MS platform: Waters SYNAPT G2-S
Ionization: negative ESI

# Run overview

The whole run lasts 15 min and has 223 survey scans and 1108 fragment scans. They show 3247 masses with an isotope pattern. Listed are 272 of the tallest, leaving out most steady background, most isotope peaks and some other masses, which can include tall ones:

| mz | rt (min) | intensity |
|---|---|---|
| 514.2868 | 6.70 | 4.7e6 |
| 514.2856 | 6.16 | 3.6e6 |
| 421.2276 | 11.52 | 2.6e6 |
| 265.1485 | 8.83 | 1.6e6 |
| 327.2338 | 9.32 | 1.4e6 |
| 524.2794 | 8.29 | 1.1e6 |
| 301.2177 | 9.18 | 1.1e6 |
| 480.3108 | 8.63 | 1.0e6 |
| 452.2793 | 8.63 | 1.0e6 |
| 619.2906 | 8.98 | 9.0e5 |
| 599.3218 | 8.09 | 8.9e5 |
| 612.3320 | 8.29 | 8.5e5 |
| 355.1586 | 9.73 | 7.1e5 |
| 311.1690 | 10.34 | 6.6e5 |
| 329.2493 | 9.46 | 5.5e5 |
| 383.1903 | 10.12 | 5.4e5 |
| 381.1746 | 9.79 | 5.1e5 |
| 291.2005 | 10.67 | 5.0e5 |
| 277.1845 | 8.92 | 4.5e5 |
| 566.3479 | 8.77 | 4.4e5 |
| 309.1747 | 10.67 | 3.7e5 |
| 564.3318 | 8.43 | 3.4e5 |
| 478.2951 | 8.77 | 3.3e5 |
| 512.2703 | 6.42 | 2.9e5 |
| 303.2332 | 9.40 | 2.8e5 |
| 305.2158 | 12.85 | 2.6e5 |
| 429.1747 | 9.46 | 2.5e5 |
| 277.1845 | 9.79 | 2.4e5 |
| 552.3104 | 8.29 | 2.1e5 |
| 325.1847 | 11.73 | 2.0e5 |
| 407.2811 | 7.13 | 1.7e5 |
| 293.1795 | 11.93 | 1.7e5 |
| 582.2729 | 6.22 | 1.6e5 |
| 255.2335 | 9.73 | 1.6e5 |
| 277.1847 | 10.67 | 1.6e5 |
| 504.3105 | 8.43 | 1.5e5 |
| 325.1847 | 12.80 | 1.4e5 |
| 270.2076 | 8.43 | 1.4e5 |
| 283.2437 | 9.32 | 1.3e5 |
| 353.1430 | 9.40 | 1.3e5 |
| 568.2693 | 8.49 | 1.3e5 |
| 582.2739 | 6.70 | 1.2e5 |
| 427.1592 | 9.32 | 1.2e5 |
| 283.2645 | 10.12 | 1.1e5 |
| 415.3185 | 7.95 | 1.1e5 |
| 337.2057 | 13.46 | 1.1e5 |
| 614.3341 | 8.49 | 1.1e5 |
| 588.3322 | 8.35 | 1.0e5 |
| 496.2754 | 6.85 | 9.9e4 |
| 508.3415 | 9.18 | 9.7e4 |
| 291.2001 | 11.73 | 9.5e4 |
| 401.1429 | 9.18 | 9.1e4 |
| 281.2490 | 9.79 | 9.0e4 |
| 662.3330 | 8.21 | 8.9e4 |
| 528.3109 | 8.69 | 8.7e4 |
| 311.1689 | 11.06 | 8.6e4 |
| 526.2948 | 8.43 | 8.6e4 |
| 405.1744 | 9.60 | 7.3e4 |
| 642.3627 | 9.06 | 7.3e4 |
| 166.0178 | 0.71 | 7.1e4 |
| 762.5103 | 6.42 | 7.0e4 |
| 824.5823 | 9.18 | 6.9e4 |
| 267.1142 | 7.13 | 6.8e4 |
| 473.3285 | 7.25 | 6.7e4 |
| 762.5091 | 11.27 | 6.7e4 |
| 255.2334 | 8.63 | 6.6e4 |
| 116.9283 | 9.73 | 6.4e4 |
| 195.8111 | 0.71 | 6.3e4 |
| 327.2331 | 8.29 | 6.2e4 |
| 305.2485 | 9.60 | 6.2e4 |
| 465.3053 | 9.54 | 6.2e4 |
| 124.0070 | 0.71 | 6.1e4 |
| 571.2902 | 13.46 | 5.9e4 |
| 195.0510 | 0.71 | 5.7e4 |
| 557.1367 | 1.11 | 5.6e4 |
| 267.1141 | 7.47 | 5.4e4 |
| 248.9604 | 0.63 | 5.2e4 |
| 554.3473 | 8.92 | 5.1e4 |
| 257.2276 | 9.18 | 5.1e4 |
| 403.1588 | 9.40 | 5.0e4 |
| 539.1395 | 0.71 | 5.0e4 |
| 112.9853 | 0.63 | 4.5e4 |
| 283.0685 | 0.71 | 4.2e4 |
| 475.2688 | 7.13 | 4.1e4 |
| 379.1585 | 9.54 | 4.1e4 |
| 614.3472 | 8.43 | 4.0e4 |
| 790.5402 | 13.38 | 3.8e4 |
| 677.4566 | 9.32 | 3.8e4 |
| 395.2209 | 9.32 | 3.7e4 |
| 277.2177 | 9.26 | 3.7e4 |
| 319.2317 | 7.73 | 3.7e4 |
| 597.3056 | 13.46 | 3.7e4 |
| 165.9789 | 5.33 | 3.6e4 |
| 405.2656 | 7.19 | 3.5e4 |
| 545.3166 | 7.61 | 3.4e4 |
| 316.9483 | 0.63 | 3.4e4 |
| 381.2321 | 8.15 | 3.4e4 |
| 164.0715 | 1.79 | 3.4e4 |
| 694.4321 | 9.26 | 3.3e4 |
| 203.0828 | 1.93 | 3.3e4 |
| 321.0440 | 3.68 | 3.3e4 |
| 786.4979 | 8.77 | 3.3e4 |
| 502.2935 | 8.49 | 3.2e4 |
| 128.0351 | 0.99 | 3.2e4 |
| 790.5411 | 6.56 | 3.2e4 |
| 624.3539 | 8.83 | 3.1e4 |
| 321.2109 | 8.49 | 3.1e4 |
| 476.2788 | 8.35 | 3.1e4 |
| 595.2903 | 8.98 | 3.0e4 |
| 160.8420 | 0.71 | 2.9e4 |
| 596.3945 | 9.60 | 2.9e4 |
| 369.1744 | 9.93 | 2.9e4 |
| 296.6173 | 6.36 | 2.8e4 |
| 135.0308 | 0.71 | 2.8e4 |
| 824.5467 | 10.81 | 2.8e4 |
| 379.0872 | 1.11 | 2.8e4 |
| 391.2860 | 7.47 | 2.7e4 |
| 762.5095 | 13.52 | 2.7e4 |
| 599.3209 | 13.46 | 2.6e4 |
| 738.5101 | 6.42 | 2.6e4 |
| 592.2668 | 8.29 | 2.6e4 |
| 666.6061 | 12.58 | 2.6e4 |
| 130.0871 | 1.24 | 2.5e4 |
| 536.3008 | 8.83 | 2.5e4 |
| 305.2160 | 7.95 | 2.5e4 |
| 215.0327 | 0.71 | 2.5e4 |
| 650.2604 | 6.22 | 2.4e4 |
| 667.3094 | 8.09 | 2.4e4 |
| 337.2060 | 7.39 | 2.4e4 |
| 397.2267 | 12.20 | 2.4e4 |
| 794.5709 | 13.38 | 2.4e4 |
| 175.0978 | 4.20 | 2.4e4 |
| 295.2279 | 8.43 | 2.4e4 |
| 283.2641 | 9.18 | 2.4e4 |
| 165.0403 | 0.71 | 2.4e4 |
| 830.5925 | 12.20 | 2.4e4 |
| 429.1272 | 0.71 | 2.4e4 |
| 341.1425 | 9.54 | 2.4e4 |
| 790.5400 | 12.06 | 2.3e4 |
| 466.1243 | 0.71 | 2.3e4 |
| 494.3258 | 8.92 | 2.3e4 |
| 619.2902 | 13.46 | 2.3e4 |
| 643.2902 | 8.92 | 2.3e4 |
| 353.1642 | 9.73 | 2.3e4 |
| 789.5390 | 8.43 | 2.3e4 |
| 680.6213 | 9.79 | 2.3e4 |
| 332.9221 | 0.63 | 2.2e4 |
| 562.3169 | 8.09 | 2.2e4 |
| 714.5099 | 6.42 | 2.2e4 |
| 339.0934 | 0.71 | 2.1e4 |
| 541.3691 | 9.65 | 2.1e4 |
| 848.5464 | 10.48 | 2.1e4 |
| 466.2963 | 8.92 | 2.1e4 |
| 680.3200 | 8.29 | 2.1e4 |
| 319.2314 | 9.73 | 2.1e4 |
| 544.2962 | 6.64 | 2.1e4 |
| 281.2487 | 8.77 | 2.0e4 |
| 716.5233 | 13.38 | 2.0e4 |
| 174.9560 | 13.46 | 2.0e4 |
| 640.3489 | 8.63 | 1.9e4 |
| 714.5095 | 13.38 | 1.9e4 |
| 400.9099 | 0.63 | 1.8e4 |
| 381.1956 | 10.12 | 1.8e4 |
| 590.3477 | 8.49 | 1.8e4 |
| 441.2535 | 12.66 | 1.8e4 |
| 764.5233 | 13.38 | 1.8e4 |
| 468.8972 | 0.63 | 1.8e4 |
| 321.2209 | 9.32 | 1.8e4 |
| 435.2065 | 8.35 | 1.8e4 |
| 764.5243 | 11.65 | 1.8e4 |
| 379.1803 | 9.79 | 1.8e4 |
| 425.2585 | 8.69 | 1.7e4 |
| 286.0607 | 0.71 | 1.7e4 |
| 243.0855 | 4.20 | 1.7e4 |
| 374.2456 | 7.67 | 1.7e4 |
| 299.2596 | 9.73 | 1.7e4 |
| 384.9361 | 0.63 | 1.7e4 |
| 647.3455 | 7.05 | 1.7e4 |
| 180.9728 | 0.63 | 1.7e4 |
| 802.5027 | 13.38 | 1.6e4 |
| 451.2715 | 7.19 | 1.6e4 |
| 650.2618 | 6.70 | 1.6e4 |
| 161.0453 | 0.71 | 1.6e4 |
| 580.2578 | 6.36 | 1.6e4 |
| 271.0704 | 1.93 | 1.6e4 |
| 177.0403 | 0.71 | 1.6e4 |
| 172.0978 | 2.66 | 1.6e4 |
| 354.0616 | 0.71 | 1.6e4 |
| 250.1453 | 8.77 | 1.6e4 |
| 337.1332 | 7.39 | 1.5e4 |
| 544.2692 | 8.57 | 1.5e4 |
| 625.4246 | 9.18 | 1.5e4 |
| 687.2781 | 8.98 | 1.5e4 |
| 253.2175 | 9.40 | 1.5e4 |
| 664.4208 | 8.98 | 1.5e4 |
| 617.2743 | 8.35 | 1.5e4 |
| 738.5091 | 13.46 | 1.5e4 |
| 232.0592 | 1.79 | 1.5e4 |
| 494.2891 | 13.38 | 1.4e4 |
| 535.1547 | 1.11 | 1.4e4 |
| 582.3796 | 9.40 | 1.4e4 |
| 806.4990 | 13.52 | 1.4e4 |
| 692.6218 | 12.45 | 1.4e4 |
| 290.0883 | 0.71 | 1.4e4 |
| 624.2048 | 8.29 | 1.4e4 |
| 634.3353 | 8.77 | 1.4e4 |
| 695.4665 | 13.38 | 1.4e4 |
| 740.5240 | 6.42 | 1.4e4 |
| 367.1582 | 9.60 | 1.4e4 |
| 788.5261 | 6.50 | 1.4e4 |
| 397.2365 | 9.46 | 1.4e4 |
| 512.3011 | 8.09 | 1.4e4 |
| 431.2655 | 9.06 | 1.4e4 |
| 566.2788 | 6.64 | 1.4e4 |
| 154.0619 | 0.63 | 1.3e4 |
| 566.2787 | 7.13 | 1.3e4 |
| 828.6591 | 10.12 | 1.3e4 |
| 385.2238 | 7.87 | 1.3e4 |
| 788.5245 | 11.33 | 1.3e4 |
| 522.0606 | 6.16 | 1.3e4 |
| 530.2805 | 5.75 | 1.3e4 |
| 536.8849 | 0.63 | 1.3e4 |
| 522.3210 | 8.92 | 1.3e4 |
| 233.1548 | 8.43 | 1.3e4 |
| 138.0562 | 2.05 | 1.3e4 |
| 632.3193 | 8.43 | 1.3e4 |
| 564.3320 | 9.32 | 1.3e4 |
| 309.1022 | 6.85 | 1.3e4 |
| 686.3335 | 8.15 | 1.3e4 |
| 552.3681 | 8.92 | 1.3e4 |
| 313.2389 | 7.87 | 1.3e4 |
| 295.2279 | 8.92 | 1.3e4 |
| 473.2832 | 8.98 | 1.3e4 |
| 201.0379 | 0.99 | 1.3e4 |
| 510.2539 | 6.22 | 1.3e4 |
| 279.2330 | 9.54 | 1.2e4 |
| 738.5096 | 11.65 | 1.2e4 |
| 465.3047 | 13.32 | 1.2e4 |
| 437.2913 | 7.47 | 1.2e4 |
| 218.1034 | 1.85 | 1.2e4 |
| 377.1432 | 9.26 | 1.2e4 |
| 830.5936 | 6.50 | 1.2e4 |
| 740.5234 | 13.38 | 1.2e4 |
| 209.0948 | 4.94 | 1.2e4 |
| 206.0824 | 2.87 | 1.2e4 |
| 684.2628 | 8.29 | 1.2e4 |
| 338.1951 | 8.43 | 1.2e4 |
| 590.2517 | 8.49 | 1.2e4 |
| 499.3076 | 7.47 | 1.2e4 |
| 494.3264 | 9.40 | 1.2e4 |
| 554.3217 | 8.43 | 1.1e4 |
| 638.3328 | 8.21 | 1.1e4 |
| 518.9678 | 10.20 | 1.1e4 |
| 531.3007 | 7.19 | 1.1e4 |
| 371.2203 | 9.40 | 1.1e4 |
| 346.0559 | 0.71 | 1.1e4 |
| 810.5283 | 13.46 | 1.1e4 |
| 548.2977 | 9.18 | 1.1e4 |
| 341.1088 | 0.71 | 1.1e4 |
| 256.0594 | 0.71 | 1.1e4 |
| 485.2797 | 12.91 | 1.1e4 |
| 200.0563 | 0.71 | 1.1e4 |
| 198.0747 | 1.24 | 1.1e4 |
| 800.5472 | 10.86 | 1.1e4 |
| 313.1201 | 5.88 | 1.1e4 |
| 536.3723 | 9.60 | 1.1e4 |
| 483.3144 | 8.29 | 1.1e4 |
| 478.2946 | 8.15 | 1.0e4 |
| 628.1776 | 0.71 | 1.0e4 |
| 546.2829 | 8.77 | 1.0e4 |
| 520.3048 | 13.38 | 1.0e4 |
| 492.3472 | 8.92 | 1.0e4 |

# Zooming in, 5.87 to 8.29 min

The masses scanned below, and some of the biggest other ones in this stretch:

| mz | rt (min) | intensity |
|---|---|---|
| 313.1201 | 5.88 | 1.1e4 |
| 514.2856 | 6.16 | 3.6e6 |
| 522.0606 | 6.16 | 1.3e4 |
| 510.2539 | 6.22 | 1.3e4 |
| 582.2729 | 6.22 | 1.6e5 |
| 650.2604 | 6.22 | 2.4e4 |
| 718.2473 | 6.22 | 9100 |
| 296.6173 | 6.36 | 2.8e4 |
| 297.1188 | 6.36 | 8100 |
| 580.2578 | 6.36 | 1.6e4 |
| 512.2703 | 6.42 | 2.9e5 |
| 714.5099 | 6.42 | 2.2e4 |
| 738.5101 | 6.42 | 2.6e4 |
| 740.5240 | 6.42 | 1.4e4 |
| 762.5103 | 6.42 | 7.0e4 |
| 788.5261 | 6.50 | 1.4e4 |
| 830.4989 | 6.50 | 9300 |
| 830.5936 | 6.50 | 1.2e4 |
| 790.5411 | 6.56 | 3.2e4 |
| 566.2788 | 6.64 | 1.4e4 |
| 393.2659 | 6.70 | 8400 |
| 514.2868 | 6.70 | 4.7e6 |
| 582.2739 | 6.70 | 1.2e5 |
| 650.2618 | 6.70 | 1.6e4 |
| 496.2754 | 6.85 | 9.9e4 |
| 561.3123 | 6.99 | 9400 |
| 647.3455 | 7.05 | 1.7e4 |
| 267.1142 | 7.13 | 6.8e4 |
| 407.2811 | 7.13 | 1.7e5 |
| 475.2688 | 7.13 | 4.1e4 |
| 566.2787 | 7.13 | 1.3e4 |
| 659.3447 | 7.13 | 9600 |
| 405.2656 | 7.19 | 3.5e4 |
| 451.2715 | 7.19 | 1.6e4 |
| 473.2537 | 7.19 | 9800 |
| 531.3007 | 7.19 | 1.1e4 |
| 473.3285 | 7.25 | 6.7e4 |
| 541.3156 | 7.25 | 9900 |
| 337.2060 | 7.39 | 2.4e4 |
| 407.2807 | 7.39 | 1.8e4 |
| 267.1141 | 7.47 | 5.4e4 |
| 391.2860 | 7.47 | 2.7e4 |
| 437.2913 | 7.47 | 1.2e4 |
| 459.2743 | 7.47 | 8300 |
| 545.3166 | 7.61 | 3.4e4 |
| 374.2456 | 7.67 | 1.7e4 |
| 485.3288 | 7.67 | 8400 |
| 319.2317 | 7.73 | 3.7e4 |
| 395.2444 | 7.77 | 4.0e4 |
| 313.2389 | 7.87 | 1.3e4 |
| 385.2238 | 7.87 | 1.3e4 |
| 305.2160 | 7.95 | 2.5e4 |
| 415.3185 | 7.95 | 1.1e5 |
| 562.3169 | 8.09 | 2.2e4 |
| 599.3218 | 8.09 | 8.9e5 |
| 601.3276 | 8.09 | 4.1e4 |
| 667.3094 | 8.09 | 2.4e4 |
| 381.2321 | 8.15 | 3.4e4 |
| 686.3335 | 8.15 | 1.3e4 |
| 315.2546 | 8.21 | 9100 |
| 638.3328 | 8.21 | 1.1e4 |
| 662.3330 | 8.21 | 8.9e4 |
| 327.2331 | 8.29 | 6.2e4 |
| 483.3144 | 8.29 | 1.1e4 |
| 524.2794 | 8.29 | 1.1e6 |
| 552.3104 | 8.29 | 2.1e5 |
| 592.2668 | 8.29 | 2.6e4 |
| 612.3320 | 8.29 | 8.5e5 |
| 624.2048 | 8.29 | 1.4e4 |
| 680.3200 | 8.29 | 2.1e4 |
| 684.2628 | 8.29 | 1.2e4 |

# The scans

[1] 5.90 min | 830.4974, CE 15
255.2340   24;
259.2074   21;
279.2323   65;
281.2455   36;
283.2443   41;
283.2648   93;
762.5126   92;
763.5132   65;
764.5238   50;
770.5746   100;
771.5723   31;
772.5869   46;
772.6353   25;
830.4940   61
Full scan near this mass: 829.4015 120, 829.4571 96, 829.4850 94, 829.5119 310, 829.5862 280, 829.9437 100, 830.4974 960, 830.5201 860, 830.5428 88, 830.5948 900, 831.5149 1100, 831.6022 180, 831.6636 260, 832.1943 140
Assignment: Tentative composition C44H74NNaO10P-. This ion alone may not settle the call. The spectrum may be mixed.

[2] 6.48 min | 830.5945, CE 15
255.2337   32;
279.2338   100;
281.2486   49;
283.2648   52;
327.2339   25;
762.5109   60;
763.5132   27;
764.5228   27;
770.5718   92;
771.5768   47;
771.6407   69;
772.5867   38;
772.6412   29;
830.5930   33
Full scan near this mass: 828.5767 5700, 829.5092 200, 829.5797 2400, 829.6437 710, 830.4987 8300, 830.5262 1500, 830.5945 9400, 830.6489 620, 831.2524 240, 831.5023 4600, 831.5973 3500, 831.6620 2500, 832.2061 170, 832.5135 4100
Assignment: Ion formula C45H85NO10P-; adduct and structure open. Likely class: Glycerophospholipids.
Annotated peaks: 255.2337: C16H31O2-; 279.2338: C18H31O2-; 281.2486: C18H33O2-; 283.2648: C18H35O2-; 327.2339: C22H31O2-; 764.5228: C43H75NO8P-; 770.5718: C43H81NO8P- loss of C2H4O2; 771.5768: C43H82NO8P-•; 772.5867: C43H83NO8P- loss of C2H2O2; 830.5930: C45H85NO10P- (precursor)

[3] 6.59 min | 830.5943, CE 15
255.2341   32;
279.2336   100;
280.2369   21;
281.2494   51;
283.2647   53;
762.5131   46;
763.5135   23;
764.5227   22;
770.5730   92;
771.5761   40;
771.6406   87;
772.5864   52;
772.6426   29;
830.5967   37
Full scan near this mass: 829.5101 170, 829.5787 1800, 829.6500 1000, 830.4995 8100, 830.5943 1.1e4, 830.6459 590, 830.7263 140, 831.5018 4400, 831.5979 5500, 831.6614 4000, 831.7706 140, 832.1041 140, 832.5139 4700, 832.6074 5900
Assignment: [M+HCOO]- of PC 36:2, C44H84NO8P (rule-based lipid annotation).
Annotated peaks: 279.2336: C18H31O2-; 281.2494: C18H33O2-; 283.2647: C18H35O2-; 764.5227: C43H75NO8P-; 770.5730: C43H81NO8P- loss of C2H4O2; 772.5864: C43H83NO8P- loss of C2H2O2; 830.5967: C45H85NO10P- (precursor)

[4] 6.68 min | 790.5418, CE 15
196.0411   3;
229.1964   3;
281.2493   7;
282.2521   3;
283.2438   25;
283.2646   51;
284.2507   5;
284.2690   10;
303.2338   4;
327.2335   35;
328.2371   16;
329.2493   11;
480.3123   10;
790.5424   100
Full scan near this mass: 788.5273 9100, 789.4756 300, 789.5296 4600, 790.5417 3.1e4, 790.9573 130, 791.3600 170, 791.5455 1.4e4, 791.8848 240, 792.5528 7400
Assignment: Ion C45H77NO8P-, likely [M-H]- of C45H78NO8P; structure open. Likely class: Glycerophospholipids.
Annotated peaks: 229.1964: C17H25-; 281.2493: C18H33O2-; 283.2438: C21H31-; 283.2646: C18H35O2-; 303.2338: C20H31O2-; 327.2335: C22H31O2-; 329.2493: C22H33O2-; 480.3123: C30H42NO4-; 790.5424: C45H77NO8P- (precursor)

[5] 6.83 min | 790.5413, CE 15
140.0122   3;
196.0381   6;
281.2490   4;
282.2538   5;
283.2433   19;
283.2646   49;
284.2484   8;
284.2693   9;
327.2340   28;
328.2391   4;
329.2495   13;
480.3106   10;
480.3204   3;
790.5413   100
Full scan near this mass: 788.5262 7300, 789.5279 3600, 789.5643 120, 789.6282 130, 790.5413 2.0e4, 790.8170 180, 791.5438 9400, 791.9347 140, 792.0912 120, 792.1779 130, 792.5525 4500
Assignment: Level 3: PE 18:0_22:6 | C45H78NO8P | [M-H]-.
Annotated peaks: 140.0122: C2H7NO4P-; 196.0381: C5H11NO5P-; 281.2490: C18H33O2-; 283.2433: C21H31-; 283.2646: C18H35O2-; 327.2340: C22H31O2-; 329.2495: C22H33O2-; 790.5413: C45H77NO8P- (precursor)

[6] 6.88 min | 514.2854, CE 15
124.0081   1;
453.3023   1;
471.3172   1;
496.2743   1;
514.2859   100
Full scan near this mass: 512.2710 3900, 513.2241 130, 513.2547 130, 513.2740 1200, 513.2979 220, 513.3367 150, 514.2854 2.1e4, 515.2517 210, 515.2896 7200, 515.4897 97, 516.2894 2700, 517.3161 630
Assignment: Ion C26H44NO7S-, likely [M-H]- of C26H45NO7S; structure open. Likely class: Steroids and steroid derivatives.
Structure candidates for C26H45NO7S [M-H]-, most likely first: CC(CCC(=O)NCCS(=O)(=O)O)C1CCC2C3(O)CCC4CC(O)CCC4(C)C3CC(O)C12C: 0.23; Taurocholic acid, CC(CCC(=O)NCCS(=O)(=O)O)C1CCC2C3C(O)CC4CC(O)CCC4(C)C3CC(O)C12C: 0.11; taurohyocholic acid, CC(CCC(=O)NCCS(=O)(=O)O)C1CCC2C3C(O)C(O)C4CC(O)CCC4(C)C3CCC12C: 0.10; CC(CCC(=O)NCCS(=O)(=O)O)C1CCC2C3CC(O)C4CC(O)CCC4(C)C3CC(O)C12C: 0.09; not listed: 0.47
Annotated peaks: 124.0081: C2H6NO3S-; 496.2743: C26H42NO6S- loss of H2O; 514.2859: C26H44NO7S- (precursor)

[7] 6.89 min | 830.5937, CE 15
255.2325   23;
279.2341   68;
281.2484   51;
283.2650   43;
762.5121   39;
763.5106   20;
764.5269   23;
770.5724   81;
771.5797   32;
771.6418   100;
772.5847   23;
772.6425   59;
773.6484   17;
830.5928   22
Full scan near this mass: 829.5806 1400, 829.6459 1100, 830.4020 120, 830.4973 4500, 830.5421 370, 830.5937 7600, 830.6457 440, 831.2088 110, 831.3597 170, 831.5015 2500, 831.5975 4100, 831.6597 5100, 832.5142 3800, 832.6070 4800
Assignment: PC 36:2, C44H84NO8P, [M+HCOO]-; phosphatidylcholine by its class-specific fragments. Only the total of carbons and double bonds is known.
Annotated peaks: 255.2325: C16H31O2-; 279.2341: C18H31O2-; 281.2484: C18H33O2-; 283.2650: C18H35O2-; 764.5269: C43H75NO8P-; 770.5724: C43H81NO8P- loss of C2H4O2; 771.5797: C43H82NO8P-•; 772.5847: C43H83NO8P- loss of C2H2O2; 830.5928: C45H85NO10P- (precursor)

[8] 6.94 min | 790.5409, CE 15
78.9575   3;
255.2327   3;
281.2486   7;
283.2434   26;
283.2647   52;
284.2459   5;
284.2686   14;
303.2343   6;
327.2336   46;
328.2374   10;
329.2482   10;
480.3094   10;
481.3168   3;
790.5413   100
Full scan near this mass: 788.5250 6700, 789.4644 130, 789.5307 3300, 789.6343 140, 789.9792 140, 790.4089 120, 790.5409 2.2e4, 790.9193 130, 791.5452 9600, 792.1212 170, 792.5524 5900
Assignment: Ion C45H77NO8P-, likely [M-H]- of C45H78NO8P; structure open. Likely class: Glycerophospholipids.
Annotated peaks: 255.2327: C16H31O2-; 281.2486: C18H33O2-; 283.2434: C21H31-; 283.2647: C18H35O2-; 303.2343: C20H31O2-; 327.2336: C22H31O2-; 329.2482: C22H33O2-; 480.3094: C23H47NO7P-; 790.5413: C45H77NO8P- (precursor)

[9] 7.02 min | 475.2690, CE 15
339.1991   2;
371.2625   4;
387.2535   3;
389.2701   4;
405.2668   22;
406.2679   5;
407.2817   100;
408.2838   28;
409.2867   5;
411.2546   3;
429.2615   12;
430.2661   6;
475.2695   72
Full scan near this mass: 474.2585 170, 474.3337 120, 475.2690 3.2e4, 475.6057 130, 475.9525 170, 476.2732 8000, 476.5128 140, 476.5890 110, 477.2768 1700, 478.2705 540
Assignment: Ion formula C25H40NaO7-; adduct and structure open. This ion alone may not settle the call.
Annotated peaks: 407.2817: C24H39O5- loss of CHNaO2; 429.2615: C24H38NaO5- loss of CH2O2; 475.2695: C25H40NaO7- (precursor)

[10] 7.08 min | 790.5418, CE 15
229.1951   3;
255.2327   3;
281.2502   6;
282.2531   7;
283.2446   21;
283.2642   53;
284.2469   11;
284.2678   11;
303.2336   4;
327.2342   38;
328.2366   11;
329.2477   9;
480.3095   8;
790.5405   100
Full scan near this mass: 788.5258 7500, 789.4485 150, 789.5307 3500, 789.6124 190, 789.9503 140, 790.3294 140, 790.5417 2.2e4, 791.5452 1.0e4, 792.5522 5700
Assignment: Lipid: PE 18:0_22:6 (C45H78NO8P, [M-H]-).
Annotated peaks: 255.2327: C16H31O2-; 283.2642: C18H35O2-; 303.2336: C20H31O2-; 327.2342: C22H31O2-; 329.2477: C22H33O2-; 480.3095: C23H47NO7P-; 790.5405: C45H77NO8P- (precursor)

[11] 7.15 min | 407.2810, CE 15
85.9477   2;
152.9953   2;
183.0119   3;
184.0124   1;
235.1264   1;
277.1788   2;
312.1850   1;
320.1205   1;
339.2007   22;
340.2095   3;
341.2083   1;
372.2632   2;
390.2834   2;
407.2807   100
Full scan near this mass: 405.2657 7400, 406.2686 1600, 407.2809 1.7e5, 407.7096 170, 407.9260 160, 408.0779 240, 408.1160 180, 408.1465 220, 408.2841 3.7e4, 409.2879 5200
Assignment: Tentative composition C24H39O5-.

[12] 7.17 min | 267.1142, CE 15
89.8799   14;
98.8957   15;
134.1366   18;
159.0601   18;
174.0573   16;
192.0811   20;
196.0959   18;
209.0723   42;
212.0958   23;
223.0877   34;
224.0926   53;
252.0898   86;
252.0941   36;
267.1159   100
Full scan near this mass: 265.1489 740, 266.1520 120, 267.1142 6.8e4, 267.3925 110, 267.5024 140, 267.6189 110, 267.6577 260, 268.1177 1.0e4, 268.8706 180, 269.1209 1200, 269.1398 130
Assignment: Mass differences fit C2H5NO2 to 192.0811. No confident formula. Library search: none.

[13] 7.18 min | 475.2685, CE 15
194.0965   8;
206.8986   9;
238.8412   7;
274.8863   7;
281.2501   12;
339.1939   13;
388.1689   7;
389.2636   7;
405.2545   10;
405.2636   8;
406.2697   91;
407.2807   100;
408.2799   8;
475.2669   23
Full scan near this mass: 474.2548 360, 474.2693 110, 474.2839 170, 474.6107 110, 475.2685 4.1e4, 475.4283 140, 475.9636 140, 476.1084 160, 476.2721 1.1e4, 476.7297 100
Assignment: Tentative composition C25H40NaO7-. This ion alone may not settle the call.
Annotated peaks: 339.1939: C20H28NaO3-; 407.2807: C24H39O5- loss of CHNaO2; 475.2669: C25H40NaO7- (precursor)

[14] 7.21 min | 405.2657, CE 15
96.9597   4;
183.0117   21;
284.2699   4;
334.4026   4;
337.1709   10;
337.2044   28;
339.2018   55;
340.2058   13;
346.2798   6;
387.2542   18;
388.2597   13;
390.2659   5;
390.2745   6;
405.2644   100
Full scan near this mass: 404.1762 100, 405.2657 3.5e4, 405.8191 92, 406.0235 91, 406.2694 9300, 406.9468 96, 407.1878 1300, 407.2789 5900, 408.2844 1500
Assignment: Tentative composition C24H37O5-.

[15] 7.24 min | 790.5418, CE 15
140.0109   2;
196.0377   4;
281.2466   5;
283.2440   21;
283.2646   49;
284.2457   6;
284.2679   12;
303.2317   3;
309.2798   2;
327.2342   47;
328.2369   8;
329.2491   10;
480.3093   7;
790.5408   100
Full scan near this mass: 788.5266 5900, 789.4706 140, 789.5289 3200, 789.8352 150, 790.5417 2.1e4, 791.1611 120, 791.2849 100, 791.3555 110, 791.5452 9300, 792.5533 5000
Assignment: Fragments are those of a phosphatidylethanolamine. Mass fits PE 18:0_22:6, C45H78NO8P, as [M-H]-.
Annotated peaks: 140.0109: C2H7NO4P-; 196.0377: C5H11NO5P-; 283.2440: C21H31-; 283.2646: C18H35O2-; 309.2798: C20H37O2-; 327.2342: C22H31O2-; 329.2491: C22H33O2-; 480.3093: C23H47NO7P-; 790.5408: C45H77NO8P- (precursor)

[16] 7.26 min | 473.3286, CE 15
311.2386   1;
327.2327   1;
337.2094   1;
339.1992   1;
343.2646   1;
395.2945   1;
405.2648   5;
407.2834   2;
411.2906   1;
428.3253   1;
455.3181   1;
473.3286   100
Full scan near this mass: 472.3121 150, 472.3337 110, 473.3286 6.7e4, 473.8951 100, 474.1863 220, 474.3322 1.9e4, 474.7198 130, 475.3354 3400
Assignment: Tentative composition C29H45O5-.
Annotated peaks: 311.2386: C22H31O-; 327.2327: C22H31O2-; 343.2646: C23H35O2-; 395.2945: C27H39O2- loss of C2H6O3; 405.2648: C24H37O5- loss of C5H8; 411.2906: C27H39O3- loss of C2H6O2; 455.3181: C29H43O4- loss of H2O; 473.3286: C29H45O5- (precursor)

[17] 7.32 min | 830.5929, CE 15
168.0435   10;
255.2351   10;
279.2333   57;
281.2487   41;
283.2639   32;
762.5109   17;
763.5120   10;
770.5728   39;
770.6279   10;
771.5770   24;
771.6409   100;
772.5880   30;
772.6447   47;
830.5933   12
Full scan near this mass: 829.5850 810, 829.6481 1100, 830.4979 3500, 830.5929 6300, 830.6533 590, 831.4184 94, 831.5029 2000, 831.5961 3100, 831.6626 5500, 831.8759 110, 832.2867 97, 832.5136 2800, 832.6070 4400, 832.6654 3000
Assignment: Level 3: PC 36:2 | C44H84NO8P | [M+HCOO]-.
Annotated peaks: 168.0435: C4H11NO4P-; 279.2333: C18H31O2-; 281.2487: C18H33O2-; 283.2639: C18H35O2-; 770.5728: C43H81NO8P- loss of C2H4O2; 771.5770: C43H82NO8P-•; 772.5880: C43H83NO8P- loss of C2H2O2; 830.5933: C45H85NO10P- (precursor)

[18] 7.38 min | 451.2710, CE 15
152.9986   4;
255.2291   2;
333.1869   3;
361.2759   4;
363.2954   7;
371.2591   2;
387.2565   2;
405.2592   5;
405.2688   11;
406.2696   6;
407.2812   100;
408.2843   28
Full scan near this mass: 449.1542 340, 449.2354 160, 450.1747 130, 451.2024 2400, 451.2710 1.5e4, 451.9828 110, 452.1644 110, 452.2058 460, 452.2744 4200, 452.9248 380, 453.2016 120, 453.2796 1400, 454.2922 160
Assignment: Elutes with scan 14, and the two masses fit one molecule, C24H38O5, as [M-H]- there and [M+HCOO]- here. Without that clue: Mass differences fit CO2 to 407.2812. Tentative formulas, best first: C25H39O7-, score 0.51. Under C25H39O7-: fragments: 407.2812 C24H39O5-, 361.2759 C23H37O3-. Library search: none.

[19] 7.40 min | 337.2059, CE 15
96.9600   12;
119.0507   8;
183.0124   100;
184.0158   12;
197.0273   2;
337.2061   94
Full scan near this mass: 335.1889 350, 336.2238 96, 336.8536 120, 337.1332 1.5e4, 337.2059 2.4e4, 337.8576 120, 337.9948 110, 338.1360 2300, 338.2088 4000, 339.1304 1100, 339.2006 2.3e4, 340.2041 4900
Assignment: Tentative formulas, best first: C16H33O5S-, score 0.20. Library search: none.

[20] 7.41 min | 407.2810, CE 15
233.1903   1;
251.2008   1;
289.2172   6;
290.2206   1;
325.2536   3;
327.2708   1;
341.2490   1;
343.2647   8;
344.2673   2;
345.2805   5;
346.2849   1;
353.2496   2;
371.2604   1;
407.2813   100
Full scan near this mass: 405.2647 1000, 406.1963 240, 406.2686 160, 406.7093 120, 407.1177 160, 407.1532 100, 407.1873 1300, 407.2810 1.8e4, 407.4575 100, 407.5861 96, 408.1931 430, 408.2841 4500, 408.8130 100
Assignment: Neutral formula C24H40O5 ([M-H]-); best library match cholic acid, SMILES CC(CCC(=O)O)C1CCC2C3C(O)CC4CC(O)CCC4(C)C3CC(O)C12C. Belongs to Lipids and lipid-like molecules / Steroids and steroid derivatives.
Annotated peaks: 251.2008: C16H27O2-; 289.2172: C19H29O2-; 325.2536: C23H33O-; 327.2708: C23H35O- loss of CH4O4; 341.2490: C23H33O2-; 343.2647: C23H35O2- loss of CH2O2 + H2O; 345.2805: C23H37O2- loss of CH2O3; 353.2496: C24H33O2- loss of 3 H2O; 371.2604: C24H35O3- loss of 2 H2O; 407.2813: C24H39O5- (precursor)

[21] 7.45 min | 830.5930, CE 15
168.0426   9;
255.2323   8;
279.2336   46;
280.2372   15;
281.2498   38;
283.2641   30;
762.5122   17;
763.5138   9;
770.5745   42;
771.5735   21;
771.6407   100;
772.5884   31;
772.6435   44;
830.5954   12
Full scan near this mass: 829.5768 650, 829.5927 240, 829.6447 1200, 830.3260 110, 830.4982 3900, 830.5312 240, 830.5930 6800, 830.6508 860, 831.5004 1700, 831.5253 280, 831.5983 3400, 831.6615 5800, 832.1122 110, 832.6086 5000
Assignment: phosphatidylcholine; PC 36:2; C44H84NO8P; [M+HCOO]-.
Annotated peaks: 168.0426: C4H11NO4P-; 255.2323: C16H31O2-; 279.2336: C18H31O2-; 281.2498: C18H33O2-; 283.2641: C18H35O2-; 772.5884: C43H83NO8P- loss of C2H2O2; 830.5954: C45H85NO10P- (precursor)

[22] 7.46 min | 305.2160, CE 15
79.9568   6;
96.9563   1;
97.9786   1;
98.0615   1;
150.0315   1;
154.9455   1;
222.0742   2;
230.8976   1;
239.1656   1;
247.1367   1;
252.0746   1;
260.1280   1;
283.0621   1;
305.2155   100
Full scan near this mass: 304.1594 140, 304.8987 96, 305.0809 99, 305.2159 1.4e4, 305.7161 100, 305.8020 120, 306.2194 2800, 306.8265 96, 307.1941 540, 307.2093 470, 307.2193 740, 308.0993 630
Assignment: Tentative composition C16H33O3S-.

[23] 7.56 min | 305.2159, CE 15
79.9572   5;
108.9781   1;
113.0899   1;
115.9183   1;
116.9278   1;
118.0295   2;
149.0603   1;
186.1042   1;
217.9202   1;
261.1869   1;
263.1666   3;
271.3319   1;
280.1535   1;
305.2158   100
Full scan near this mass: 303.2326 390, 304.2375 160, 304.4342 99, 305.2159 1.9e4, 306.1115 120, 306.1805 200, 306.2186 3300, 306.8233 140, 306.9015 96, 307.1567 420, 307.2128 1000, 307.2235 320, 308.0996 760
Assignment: Tentative composition C16H33O3S-.

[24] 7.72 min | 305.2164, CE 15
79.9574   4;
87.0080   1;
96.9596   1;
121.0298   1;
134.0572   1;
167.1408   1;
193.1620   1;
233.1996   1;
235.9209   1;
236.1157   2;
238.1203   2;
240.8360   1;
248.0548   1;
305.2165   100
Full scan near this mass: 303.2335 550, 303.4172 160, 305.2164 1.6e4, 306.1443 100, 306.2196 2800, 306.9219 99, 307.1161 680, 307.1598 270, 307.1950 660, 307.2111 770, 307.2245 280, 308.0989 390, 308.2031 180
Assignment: Tentative composition C16H33O3S-.

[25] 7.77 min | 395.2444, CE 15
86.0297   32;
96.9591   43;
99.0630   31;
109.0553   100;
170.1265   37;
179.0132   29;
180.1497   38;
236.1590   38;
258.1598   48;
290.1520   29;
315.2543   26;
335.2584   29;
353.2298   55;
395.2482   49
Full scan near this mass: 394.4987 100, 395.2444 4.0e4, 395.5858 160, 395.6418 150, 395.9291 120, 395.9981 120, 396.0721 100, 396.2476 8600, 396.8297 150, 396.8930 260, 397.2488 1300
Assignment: Tentative composition C22H35O6-. Some main peaks are unassigned, so the spectrum may be mixed.

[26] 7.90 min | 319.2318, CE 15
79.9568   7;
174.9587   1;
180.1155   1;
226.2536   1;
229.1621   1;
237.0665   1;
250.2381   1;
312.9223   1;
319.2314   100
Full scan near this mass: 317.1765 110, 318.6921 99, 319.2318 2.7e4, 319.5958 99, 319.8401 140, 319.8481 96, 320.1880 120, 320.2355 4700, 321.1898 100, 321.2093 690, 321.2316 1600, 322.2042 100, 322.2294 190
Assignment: Tentative composition C17H35O3S-.
Structure candidates for C17H36O3S [M-H]-, most likely first: heptadecane-1-sulfonic acid, CCCCCCCCCCCCCCCCCS(=O)(=O)O: 0.42; not listed: 0.58

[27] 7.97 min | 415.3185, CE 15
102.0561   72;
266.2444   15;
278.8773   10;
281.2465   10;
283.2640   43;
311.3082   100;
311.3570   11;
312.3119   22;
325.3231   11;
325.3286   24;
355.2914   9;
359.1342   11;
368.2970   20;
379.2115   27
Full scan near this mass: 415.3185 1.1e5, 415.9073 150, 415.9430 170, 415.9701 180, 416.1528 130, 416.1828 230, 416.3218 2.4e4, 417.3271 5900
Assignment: Tentative formulas, best first: C22H43N2O5-, score 0.33. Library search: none.

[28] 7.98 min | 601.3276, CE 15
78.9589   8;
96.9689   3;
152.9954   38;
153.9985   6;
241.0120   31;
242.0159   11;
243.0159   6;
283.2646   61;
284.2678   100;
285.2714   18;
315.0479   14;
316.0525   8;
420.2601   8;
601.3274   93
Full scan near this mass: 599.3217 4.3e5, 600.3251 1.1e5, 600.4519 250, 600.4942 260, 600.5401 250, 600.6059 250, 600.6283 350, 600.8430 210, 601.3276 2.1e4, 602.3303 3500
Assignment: Tentative composition C27H52O12P-. What was isolated is the M+2 isotope of that ion.

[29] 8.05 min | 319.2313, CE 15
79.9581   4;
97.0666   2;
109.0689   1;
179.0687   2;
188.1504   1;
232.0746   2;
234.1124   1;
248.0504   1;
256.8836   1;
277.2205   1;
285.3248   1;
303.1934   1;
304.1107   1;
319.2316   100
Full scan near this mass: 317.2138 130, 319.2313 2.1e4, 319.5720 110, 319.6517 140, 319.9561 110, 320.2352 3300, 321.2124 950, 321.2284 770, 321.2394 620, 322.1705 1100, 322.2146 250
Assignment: Mass differences fit C2H2O to 277.2205. No confident formula. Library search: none.

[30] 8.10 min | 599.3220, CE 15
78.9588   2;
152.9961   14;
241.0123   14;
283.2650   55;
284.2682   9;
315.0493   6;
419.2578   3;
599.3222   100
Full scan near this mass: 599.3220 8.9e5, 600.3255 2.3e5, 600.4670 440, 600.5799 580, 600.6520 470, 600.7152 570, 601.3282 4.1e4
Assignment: Fragments are those of a lysophosphatidylinositol. Mass fits LPI 18:0, C27H53O12P, as [M-H]-.
Annotated peaks: 78.9588: O3P-; 152.9961: C3H6O5P-; 241.0123: C6H10O8P-; 283.2650: C18H35O2-; 315.0493: C9H16O10P-; 419.2578: C21H40O6P-; 599.3222: C27H52O12P- (precursor)

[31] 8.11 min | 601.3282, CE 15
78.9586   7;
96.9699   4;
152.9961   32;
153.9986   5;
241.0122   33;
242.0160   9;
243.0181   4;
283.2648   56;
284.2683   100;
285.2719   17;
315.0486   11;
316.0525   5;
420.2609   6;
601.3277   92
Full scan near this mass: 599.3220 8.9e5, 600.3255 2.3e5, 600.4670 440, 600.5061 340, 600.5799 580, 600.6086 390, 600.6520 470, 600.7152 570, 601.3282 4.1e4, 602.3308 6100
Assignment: Tentative composition C27H52O12P-. Likely class: Glycerophospholipids. What was isolated is the M+2 isotope of that ion.

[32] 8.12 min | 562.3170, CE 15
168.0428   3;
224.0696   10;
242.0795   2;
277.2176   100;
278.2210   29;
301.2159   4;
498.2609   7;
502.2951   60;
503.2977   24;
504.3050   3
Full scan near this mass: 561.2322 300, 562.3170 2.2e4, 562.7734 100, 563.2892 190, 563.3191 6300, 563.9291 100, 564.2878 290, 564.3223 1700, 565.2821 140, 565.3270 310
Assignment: lysophosphatidylcholine; LPC 18:3; C26H48NO7P; [M+HCOO]-.
Annotated peaks: 224.0696: C7H15NO5P-; 277.2176: C18H29O2-; 498.2609: C25H41NO7P-; 502.2951: C25H45NO7P- loss of C2H4O2

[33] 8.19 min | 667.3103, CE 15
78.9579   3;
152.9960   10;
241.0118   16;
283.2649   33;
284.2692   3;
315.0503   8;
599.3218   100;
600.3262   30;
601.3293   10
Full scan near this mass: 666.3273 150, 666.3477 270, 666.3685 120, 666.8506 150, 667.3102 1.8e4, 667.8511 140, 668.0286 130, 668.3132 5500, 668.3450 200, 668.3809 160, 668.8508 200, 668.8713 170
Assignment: Comes out with scan 30, and the two masses fit one molecule, C27H53O12P, as [M-H]- there and [M-H+HCOONa]- here. Probably LPI 18:0, C27H53O12P, as [M-H+HCOONa]-. This ion alone may not settle the call.
Annotated peaks: 283.2649: C18H35O2-; 315.0503: C16H11O7-; 599.3218: C27H52O12P- loss of CHNaO2

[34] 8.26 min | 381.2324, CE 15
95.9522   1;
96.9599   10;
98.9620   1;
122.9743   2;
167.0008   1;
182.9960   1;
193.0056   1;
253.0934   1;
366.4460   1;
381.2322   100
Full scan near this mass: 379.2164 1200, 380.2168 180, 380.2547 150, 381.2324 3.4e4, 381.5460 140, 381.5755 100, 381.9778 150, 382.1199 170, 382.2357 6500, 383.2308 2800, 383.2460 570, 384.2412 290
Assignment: Ion C18H37O6S-, likely [M+CH3COO]- of C16H34O4S; structure open. This ion alone may not settle the call.
Annotated peaks: 96.9599: HO4S-; 182.9960: C4H7O6S-; 381.2322: C18H37O6S- (precursor)

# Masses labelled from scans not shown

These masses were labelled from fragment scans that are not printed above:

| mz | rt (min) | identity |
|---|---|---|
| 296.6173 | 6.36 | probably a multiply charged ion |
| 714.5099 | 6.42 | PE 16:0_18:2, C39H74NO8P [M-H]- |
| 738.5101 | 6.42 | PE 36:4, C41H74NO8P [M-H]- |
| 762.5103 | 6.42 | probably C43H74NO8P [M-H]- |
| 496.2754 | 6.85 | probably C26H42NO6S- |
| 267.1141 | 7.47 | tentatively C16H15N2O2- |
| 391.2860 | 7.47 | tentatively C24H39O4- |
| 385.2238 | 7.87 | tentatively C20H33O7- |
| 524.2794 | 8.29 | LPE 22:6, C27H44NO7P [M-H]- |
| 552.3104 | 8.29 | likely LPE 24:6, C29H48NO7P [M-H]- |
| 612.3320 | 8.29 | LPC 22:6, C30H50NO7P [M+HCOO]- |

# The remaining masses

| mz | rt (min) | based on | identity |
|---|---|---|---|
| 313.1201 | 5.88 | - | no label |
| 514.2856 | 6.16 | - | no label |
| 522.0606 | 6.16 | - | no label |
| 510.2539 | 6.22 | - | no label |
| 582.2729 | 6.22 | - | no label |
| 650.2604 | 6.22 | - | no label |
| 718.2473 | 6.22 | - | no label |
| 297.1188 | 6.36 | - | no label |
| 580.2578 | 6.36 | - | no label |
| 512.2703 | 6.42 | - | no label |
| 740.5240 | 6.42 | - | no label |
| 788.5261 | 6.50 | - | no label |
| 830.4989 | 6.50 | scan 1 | tentatively C44H74NNaO10P- (the spectrum may be mixed) |
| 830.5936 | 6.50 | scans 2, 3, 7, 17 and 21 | PC 36:2, C44H84NO8P [M+HCOO]- |
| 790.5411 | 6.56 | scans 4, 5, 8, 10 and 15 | PE 18:0_22:6, C45H78NO8P [M-H]- |
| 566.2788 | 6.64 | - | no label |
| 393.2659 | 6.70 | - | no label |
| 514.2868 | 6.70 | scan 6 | probably C26H45NO7S [M-H]- |
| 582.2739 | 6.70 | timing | probably [M-H+HCOONa]- of the molecule that gives 514.2868 (C26H45NO7S) |
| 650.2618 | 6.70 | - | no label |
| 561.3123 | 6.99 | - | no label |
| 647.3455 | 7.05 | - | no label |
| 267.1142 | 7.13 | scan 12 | no label |
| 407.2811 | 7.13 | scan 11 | tentatively C24H39O5- |
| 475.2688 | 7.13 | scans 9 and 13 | probably C25H40NaO7- |
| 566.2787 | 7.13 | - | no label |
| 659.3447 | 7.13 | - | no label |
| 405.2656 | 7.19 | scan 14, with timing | C24H37O5-, probably an in-source fragment of the molecule that gives 473.3285 (tentatively C29H45O5-) |
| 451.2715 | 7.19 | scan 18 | no label |
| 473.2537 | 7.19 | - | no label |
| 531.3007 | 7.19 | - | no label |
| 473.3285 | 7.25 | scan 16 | tentatively C29H45O5- |
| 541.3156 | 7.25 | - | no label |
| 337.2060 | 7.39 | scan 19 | no label |
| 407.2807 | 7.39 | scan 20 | putatively cholic acid, C24H40O5 [M-H]- |
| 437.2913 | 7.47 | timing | probably [M+HCOO]- of the molecule that gives 391.2860 (tentatively C24H40O4) |
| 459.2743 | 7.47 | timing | probably [M-H+HCOONa]- of the molecule that gives 391.2860 (tentatively C24H40O4) |
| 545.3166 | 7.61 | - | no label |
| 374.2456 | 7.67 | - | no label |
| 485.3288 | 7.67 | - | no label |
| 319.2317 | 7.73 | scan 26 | tentatively C17H35O3S- |
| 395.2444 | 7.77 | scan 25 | tentatively C22H35O6- (the spectrum may be mixed) |
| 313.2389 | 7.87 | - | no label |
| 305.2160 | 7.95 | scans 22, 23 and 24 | tentatively C16H33O3S- |
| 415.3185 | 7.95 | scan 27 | no label |
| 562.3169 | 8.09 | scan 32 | LPC 18:3, C26H48NO7P [M+HCOO]- |
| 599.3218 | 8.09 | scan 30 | LPI 18:0, C27H53O12P [M-H]- |
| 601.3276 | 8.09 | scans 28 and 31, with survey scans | probably an isotope peak of 599.3218 |
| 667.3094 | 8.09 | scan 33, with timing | probably [M-H+HCOONa]- of the molecule that gives 599.3218 (LPI 18:0) |
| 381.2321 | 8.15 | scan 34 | probably C16H34O4S [M+CH3COO]- |
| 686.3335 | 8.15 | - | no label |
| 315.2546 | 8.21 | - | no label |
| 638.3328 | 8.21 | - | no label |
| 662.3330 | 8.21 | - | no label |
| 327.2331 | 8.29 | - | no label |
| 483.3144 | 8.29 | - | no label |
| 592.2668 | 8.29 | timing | probably [M-H+HCOONa]- of the molecule that gives 524.2794 (LPE 22:6) |
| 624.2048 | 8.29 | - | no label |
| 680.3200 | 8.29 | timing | probably [M+HCOO+HCOONa]- of the molecule that gives 612.3320 (LPC 22:6) |
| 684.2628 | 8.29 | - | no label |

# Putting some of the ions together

- At 6.70 min, 2 masses probably come from one molecule, C26H45NO7S: 514.2868 [M-H]- and 582.2739 [M-H+HCOONa]-.
- At 7.47 min, 3 masses probably come from one molecule, C24H40O4: 391.2860 [M-H]-, 437.2913 [M+HCOO]- and 459.2743 [M-H+HCOONa]-.
- At 8.09 min, 2 masses probably come from one molecule, LPI 18:0 (C27H53O12P): 599.3218 [M-H]- and 667.3094 [M-H+HCOONa]-.
- At 8.29 min, 2 masses probably come from one molecule, LPE 22:6 (C27H44NO7P): 524.2794 [M-H]- and 592.2668 [M-H+HCOONa]-.
- At 8.29 min, 2 masses probably come from one molecule, LPC 22:6 (C30H50NO7P): 612.3320 [M+HCOO]- and 680.3200 [M+HCOO+HCOONa]-.